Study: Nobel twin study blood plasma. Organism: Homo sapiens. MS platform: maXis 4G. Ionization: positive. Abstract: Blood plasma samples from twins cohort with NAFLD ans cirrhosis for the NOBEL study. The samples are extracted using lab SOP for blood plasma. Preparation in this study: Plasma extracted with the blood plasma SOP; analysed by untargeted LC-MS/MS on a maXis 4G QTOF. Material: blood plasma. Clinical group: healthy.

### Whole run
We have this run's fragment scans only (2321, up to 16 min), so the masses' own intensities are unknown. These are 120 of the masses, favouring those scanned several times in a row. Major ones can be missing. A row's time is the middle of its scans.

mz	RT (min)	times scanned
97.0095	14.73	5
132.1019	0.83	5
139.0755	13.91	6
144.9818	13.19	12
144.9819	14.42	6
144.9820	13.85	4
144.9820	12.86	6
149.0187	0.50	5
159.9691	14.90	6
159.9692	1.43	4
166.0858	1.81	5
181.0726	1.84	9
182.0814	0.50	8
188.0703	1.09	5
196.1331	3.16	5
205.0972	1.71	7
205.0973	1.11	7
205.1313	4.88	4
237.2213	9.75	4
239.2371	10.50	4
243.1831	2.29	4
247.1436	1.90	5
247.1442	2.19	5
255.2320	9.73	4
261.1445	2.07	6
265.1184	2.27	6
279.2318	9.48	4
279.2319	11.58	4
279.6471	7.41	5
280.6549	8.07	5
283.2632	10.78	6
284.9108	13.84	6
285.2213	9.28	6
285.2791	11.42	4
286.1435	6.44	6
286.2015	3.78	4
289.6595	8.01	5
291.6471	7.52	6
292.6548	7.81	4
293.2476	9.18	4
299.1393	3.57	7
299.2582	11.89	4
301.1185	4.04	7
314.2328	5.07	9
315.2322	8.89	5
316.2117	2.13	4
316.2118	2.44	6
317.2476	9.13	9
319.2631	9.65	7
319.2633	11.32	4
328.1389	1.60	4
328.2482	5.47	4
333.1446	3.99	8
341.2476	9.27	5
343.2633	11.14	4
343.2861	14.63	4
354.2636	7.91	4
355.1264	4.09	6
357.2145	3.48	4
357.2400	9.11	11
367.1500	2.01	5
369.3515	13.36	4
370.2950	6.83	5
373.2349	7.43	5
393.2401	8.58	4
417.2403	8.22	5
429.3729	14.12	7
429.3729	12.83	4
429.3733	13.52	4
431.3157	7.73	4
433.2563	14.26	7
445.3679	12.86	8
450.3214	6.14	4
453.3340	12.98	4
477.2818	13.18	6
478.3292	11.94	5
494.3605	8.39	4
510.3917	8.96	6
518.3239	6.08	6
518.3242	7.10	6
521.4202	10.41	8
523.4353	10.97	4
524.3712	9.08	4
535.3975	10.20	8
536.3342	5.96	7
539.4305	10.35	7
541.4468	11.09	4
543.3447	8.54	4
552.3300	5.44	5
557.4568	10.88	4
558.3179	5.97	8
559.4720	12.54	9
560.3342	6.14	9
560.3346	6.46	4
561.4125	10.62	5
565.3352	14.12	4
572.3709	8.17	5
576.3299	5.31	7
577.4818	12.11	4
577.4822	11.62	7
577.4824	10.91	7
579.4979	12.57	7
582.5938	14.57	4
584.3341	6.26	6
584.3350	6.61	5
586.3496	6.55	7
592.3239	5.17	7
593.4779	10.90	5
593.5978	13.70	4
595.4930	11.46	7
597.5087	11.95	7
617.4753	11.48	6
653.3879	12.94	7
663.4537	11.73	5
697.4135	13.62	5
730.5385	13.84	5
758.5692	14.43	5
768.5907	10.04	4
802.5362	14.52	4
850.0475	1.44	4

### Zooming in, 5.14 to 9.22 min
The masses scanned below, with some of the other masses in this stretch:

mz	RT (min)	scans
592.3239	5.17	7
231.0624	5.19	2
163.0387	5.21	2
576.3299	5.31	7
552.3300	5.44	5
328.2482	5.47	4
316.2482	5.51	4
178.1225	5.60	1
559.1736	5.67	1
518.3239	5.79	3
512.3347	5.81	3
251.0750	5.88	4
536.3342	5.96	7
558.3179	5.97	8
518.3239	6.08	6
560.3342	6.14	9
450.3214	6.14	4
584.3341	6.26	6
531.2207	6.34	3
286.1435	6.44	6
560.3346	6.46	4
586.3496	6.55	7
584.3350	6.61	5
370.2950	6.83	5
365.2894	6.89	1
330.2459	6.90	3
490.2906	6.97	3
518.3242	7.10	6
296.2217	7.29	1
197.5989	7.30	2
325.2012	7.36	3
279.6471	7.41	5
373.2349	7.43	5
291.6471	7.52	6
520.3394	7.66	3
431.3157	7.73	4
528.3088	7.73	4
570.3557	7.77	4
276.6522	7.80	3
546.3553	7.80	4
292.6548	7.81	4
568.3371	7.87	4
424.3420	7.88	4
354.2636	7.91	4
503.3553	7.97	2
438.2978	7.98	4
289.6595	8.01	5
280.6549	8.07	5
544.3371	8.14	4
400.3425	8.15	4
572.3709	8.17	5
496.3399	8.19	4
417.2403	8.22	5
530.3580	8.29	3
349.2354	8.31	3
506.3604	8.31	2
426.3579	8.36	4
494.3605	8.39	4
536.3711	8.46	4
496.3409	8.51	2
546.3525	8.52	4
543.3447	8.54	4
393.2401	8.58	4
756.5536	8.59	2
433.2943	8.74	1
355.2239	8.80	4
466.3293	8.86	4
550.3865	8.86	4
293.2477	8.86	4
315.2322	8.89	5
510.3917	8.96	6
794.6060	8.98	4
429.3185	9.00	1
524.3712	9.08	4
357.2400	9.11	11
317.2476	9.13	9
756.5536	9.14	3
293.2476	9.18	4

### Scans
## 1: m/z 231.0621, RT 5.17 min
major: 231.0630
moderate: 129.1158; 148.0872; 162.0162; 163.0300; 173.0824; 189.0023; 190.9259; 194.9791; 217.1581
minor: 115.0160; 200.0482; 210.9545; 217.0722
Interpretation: No confident match or formula.

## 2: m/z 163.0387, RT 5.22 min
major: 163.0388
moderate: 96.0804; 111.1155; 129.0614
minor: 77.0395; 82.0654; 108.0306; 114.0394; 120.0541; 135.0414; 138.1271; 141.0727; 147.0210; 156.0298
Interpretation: Ion formula probably C9H7O3+. This scan alone may not settle the call.

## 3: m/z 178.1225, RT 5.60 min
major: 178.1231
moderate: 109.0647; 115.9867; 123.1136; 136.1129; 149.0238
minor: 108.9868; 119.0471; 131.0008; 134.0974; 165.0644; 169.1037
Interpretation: Ion formula probably C11H16NO+. This scan alone may not settle the call.

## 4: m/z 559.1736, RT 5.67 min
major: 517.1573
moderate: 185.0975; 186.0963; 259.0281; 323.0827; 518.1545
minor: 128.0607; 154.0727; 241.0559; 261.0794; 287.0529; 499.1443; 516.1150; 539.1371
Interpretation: Unassigned.

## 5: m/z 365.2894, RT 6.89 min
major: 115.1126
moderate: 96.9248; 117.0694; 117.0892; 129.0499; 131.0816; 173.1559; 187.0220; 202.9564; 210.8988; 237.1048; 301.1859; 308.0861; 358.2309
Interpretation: Ion formula probably C19H41O6+. This scan alone may not settle the call. Some main peaks are unassigned, so the spectrum may be mixed.

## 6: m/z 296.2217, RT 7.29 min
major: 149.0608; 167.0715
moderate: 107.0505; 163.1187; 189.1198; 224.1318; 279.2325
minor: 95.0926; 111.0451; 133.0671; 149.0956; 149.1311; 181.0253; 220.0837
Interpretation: Ion formula probably C17H30NO3+.

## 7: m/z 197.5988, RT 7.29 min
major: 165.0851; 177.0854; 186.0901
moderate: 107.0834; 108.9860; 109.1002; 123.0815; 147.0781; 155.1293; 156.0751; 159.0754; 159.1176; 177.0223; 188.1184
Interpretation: No confident match or formula.

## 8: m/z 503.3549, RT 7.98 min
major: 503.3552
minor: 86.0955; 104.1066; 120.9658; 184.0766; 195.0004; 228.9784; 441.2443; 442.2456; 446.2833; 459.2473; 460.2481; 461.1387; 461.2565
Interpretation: Small ions: 104.1066 C5H14NO+.

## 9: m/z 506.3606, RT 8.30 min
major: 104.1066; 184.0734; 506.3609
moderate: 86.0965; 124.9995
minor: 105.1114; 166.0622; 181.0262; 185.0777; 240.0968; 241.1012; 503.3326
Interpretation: Tentatively the lipid LPC O-18:2 (C26H52NO6P, [M+H]+).
Assigned peaks:
  86.0965: C5H12N+
  104.1066: C5H14NO+
  124.9995: C2H6O4P+
  166.0622: C5H13NO3P+
  181.0262: C5H10O5P+
  184.0734: C5H15NO4P+
  506.3609: C26H53NO6P+ precursor

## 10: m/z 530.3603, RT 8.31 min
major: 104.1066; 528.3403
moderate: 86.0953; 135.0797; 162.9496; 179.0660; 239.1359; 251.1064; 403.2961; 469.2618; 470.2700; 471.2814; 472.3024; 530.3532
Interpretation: Ion formula probably C28H53NO6P+.

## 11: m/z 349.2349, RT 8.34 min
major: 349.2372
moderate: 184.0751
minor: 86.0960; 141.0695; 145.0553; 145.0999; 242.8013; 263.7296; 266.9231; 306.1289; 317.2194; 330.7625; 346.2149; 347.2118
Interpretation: Small ions: 141.0695 C11H9+, 86.0960 C5H12N+.

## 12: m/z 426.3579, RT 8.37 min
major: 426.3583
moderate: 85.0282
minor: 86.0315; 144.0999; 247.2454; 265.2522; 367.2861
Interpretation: Ion formula C25H48NO4+; adduct and structure open. Likely class: Fatty Acyls.
Assigned peaks:
  85.0282: C4H5O2+
  265.2522: C18H33O+ (loss of C7H15NO3)
  426.3583: C25H48NO4+ precursor

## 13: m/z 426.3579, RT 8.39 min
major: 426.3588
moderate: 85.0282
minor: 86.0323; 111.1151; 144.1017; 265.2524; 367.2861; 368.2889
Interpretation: Lipid: CAR 18:1 (C25H47NO4, [M+H]+).
Assigned peaks:
  85.0282: C4H5O2+
  144.1017: C7H14NO2+
  265.2524: C18H33O+ (loss of C7H15NO3)
  426.3588: C25H48NO4+ precursor

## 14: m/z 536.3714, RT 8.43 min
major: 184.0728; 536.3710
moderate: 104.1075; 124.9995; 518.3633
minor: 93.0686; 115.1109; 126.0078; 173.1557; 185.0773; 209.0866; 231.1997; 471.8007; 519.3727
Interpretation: Lipid: LPC 19:1 (C27H54NO7P, [M+H]+).
Assigned peaks:
  104.1075: C5H14NO+
  115.1109: C7H15O+
  124.9995: C2H6O4P+
  184.0728: C5H15NO4P+
  536.3710: C27H55NO7P+ precursor

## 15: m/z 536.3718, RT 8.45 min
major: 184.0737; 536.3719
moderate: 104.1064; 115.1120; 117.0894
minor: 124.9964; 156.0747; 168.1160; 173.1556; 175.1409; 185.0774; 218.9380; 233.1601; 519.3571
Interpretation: lysophosphatidylcholine; LPC 19:1; C27H54NO7P; [M+H]+.
Assigned peaks:
  104.1064: C5H14NO+
  115.1120: C7H15O+
  184.0737: C5H15NO4P+
  536.3719: C27H55NO7P+ precursor

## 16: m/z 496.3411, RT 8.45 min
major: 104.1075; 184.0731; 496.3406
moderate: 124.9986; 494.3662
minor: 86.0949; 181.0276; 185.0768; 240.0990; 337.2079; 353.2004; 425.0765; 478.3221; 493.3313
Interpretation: Fragments are those of a lysophosphatidylcholine. Mass fits LPC 16:0, C24H50NO7P, as [M+H]+.
Assigned peaks:
  104.1075: C5H14NO+
  184.0731: C5H15NO4P+
  240.0990: C8H19NO5P+
  496.3406: C24H51NO7P+ precursor

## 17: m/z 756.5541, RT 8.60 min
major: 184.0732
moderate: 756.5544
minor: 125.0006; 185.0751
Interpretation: PC 34:3, C42H78NO8P, [M+H]+; phosphatidylcholine by its class-specific fragments.
Assigned peaks:
  125.0006: C2H6O4P+
  184.0732: C5H15NO4P+
  756.5544: C42H79NO8P+ precursor

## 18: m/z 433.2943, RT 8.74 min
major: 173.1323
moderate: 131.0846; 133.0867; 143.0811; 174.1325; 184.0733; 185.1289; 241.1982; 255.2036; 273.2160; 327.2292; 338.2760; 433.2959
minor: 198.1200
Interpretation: Ion formula probably C26H41O5+.
Assigned peaks:
  131.0846: C10H11+
  173.1323: C13H17+
  433.2959: C26H41O5+ precursor
Ranked candidates for C26H40O5 [M+H]+:
  CCC(C)(C)C(=O)OC1CC(C)C=C2C=CC(C)C(CCC3CC(O)C(C)C(=O)O3)C21 0.22
  Simvastatin 4'-Methyl Ether, CCC(C)(C)C(=O)OC1CC(C)C=C2C=CC(C)C(CCC3CC(OC)CC(=O)O3)C21 0.10
  CCC(CC)C(=O)OC1CC(C)C=C2C=CC(C)C(CCC3CC(O)C(C)C(=O)O3)C21 0.10
  CCC(C)(CC)C(=O)OC1CC(C)C=C2C=CC(C)C(CCC3CC(O)CC(=O)O3)C21 0.08
  not listed 0.50

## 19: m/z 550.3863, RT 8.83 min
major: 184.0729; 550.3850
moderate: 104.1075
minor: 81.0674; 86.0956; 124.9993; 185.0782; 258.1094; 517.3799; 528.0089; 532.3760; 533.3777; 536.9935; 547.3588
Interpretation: lysophosphatidylcholine; LPC 20:1; C28H56NO7P; [M+H]+. The chain is known only by its carbons and double bonds.
Assigned peaks:
  86.0956: C5H12N+
  104.1075: C5H14NO+
  124.9993: C2H6O4P+
  184.0729: C5H15NO4P+
  532.3760: C28H55NO6P+ (loss of H2O)
  550.3850: C28H57NO7P+ precursor

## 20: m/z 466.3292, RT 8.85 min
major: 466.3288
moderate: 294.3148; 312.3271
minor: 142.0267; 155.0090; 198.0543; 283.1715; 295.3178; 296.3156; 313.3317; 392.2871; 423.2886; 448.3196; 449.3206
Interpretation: Likely formula C23H48NO6P ([M+H]+, ion C23H49NO6P+). Likely class: Glycerophospholipids.
Assigned peaks:
  142.0267: C2H9NO4P+
  294.3148: C20H40N+ (loss of C3H9O6P)
  448.3196: C23H47NO5P+ (loss of H2O)
  466.3288: C23H49NO6P+ precursor
Ranked candidates for C23H48NO6P [M+H]+:
  CCCCCCCCC=CCCCCCCCCNCCOP(=O)(O)OCC(O)CO (in silico) 0.09
  not listed 0.91

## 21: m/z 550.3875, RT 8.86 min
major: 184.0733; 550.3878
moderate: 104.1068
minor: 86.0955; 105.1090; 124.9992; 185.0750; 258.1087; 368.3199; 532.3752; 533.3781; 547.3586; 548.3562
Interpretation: Fragments are those of a lysophosphatidylcholine. Mass fits LPC 20:1, C28H56NO7P, as [M+H]+.
Assigned peaks:
  86.0955: C5H12N+
  104.1068: C5H14NO+
  124.9992: C2H6O4P+
  184.0733: C5H15NO4P+
  532.3752: C28H55NO6P+ (loss of H2O)
  550.3878: C28H57NO7P+ precursor

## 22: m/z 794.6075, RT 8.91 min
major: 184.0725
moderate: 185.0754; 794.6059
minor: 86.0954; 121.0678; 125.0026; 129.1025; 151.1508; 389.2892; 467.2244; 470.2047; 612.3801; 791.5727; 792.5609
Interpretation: [M+H]+ of PC O-38:5, C46H84NO7P (rule-based lipid annotation). Only the total of carbons and double bonds is known.
Assigned peaks:
  86.0954: C5H12N+
  184.0725: C5H15NO4P+
  794.6059: C46H85NO7P+ precursor

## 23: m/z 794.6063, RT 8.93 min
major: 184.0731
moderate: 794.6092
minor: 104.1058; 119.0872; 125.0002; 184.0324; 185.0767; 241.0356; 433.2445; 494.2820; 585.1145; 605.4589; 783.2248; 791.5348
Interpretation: Lipid: PC O-38:5 (C46H84NO7P, [M+H]+). Sum composition; the individual chains are not resolved.
Assigned peaks:
  125.0002: C2H6O4P+
  184.0731: C5H15NO4P+
  794.6092: C46H85NO7P+ precursor

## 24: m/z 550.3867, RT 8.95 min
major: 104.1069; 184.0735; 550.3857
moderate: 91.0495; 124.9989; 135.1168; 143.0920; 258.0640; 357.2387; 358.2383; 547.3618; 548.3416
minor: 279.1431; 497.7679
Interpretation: [M+H]+ of LPC 20:1, C28H56NO7P (rule-based lipid annotation).
Assigned peaks:
  104.1069: C5H14NO+
  124.9989: C2H6O4P+
  135.1168: C10H15+
  184.0735: C5H15NO4P+
  258.0640: C11H15O5P+•
  357.2387: C16H38O6P+ (loss of C12H19NO)
  550.3857: C28H57NO7P+ precursor

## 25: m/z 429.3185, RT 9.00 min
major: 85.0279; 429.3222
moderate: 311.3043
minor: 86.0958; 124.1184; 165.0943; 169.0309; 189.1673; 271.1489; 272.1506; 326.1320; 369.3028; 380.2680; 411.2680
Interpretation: Small ions: 86.0958 C5H12N+, 85.0279 C4H5O2+.

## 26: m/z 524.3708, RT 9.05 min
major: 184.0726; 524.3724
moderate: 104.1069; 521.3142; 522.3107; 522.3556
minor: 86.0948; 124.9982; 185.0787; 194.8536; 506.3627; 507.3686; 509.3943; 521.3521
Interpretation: lysophosphatidylcholine; LPC 18:0; C26H54NO7P; [M+H]+.
Assigned peaks:
  104.1069: C5H14NO+
  184.0726: C5H15NO4P+
  524.3724: C26H55NO7P+ precursor

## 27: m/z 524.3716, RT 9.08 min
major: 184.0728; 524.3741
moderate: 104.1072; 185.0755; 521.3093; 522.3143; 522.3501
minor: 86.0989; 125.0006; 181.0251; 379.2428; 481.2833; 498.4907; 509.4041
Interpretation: Fragments are those of a lysophosphatidylcholine. Mass fits LPC 18:0, C26H54NO7P, as [M+H]+. Branching and the place of the chain on the backbone are not determined.
Assigned peaks:
  104.1072: C5H14NO+
  125.0006: C2H6O4P+
  181.0251: C5H10O5P+
  184.0728: C5H15NO4P+
  524.3741: C26H55NO7P+ precursor

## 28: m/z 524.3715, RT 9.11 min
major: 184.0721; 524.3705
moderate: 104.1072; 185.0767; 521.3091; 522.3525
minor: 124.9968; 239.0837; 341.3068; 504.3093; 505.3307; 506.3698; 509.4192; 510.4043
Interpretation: lysophosphatidylcholine; LPC 18:0; C26H54NO7P; [M+H]+.
Assigned peaks:
  104.1072: C5H14NO+
  239.0837: C12H16O3P+
  341.3068: C24H39N+•
  524.3705: C26H55NO7P+ precursor

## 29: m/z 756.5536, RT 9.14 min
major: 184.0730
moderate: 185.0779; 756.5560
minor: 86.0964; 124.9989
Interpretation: Lipid: PC 34:3 (C42H78NO8P, [M+H]+).
Assigned peaks:
  124.9989: C2H6O4P+
  184.0730: C5H15NO4P+
  756.5560: C42H79NO8P+ precursor

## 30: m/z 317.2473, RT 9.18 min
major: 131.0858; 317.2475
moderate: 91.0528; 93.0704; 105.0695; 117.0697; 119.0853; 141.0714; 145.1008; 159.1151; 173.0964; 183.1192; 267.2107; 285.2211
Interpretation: Ion formula C21H33O2+; adduct and structure open.
Assigned peaks:
  93.0704: C7H9+
  105.0695: C8H9+
  117.0697: C9H9+
  119.0853: C9H11+ (loss of C12H22O2)
  131.0858: C10H11+ (loss of C11H22O2)
  145.1008: C11H13+ (loss of C10H20O2)
  173.0964: C12H13O+ (loss of C9H20O)
  267.2107: C20H27+
  285.2211: C20H29O+ (loss of CH4O)
  317.2475: C21H33O2+ precursor
Ranked candidates for C21H32O2 [M+H]+:
  CCC1CC2=CC(=O)CCC2C2CCC3(CC)C(O)CCC3C12 0.05
  C=CC12CCC(O)CC1=CCC1C2CCC2(C)C(OC)CCC12 0.04
  Norboletone, CCC1(O)CCC2C3CCC4=CC(=O)CCC4C3CCC21CC 0.04
  not listed 0.87

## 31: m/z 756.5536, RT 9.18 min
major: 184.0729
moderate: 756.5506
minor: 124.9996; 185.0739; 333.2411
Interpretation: [M+H]+ of PC 34:3, C42H78NO8P (rule-based lipid annotation).
Assigned peaks:
  124.9996: C2H6O4P+
  184.0729: C5H15NO4P+
  756.5506: C42H79NO8P+ precursor

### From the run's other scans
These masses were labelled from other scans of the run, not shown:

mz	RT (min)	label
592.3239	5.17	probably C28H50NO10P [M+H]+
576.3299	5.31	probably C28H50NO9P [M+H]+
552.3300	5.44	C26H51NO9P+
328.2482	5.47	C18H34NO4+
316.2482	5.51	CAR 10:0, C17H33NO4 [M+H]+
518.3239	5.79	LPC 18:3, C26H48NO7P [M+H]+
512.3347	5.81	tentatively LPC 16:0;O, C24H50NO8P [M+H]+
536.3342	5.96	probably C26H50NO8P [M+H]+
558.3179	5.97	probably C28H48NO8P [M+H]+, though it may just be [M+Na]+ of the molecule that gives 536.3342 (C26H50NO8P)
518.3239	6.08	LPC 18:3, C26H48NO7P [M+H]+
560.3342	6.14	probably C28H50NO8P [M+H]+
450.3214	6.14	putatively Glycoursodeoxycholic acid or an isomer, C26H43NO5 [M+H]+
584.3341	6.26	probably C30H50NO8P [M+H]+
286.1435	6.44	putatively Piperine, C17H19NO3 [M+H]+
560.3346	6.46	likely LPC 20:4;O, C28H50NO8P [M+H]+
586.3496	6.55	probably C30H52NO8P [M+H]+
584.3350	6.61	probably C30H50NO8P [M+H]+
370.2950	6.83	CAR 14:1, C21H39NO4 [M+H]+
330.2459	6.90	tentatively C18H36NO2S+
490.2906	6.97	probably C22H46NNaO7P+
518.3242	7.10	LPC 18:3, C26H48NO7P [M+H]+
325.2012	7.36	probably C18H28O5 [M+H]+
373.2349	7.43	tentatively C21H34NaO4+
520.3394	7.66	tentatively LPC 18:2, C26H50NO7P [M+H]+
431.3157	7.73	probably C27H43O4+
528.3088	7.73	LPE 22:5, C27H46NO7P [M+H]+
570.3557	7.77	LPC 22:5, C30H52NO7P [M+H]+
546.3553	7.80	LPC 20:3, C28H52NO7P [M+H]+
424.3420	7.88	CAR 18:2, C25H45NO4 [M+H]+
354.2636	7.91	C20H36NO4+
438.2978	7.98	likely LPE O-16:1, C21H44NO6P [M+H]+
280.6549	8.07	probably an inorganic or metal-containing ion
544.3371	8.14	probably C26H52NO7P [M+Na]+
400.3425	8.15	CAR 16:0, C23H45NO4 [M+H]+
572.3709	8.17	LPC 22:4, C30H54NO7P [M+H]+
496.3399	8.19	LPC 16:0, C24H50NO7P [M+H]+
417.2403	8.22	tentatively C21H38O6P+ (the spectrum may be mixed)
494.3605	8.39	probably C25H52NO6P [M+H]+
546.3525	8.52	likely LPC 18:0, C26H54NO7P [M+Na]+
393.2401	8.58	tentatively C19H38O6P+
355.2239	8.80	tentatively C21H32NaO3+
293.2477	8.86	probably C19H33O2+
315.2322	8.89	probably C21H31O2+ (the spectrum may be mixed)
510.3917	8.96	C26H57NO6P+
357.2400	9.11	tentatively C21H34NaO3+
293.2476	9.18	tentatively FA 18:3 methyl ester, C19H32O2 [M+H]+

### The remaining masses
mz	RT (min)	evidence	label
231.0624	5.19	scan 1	no label
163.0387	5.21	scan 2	tentatively C9H7O3+
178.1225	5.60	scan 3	tentatively C11H16NO+
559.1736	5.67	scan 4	no label
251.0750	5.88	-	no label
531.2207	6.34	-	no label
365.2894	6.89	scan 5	tentatively C19H41O6+ (the spectrum may be mixed)
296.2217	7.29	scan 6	tentatively C17H30NO3+
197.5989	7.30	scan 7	no label
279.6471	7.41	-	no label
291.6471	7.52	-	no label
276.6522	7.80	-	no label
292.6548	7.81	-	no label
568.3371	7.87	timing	probably [M+Na]+ of the molecule that gives 546.3553 (LPC 20:3)
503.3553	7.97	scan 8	no label
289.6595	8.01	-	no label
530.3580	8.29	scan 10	tentatively C28H53NO6P+
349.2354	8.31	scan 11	no label
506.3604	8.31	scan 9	tentatively LPC O-18:2, C26H52NO6P [M+H]+
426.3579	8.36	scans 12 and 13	CAR 18:1, C25H47NO4 [M+H]+
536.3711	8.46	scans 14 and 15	LPC 19:1, C27H54NO7P [M+H]+
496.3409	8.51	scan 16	LPC 16:0, C24H50NO7P [M+H]+
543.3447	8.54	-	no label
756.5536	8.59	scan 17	PC 34:3, C42H78NO8P [M+H]+
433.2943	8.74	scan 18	tentatively C26H41O5+
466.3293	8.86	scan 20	probably C23H48NO6P [M+H]+
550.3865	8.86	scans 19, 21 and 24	LPC 20:1, C28H56NO7P [M+H]+
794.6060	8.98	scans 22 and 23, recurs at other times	PC O-38:5, C46H84NO7P [M+H]+ (perhaps background, or a peak's tail)
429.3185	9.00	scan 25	no label
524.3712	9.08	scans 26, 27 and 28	LPC 18:0, C26H54NO7P [M+H]+
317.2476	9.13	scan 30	C21H33O2+
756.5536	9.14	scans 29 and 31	PC 34:3, C42H78NO8P [M+H]+

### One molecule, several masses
- At 7.80 min, 2 masses probably come from one molecule, LPC 20:3 (C28H52NO7P): 546.3553 [M+H]+ and 568.3371 [M+Na]+.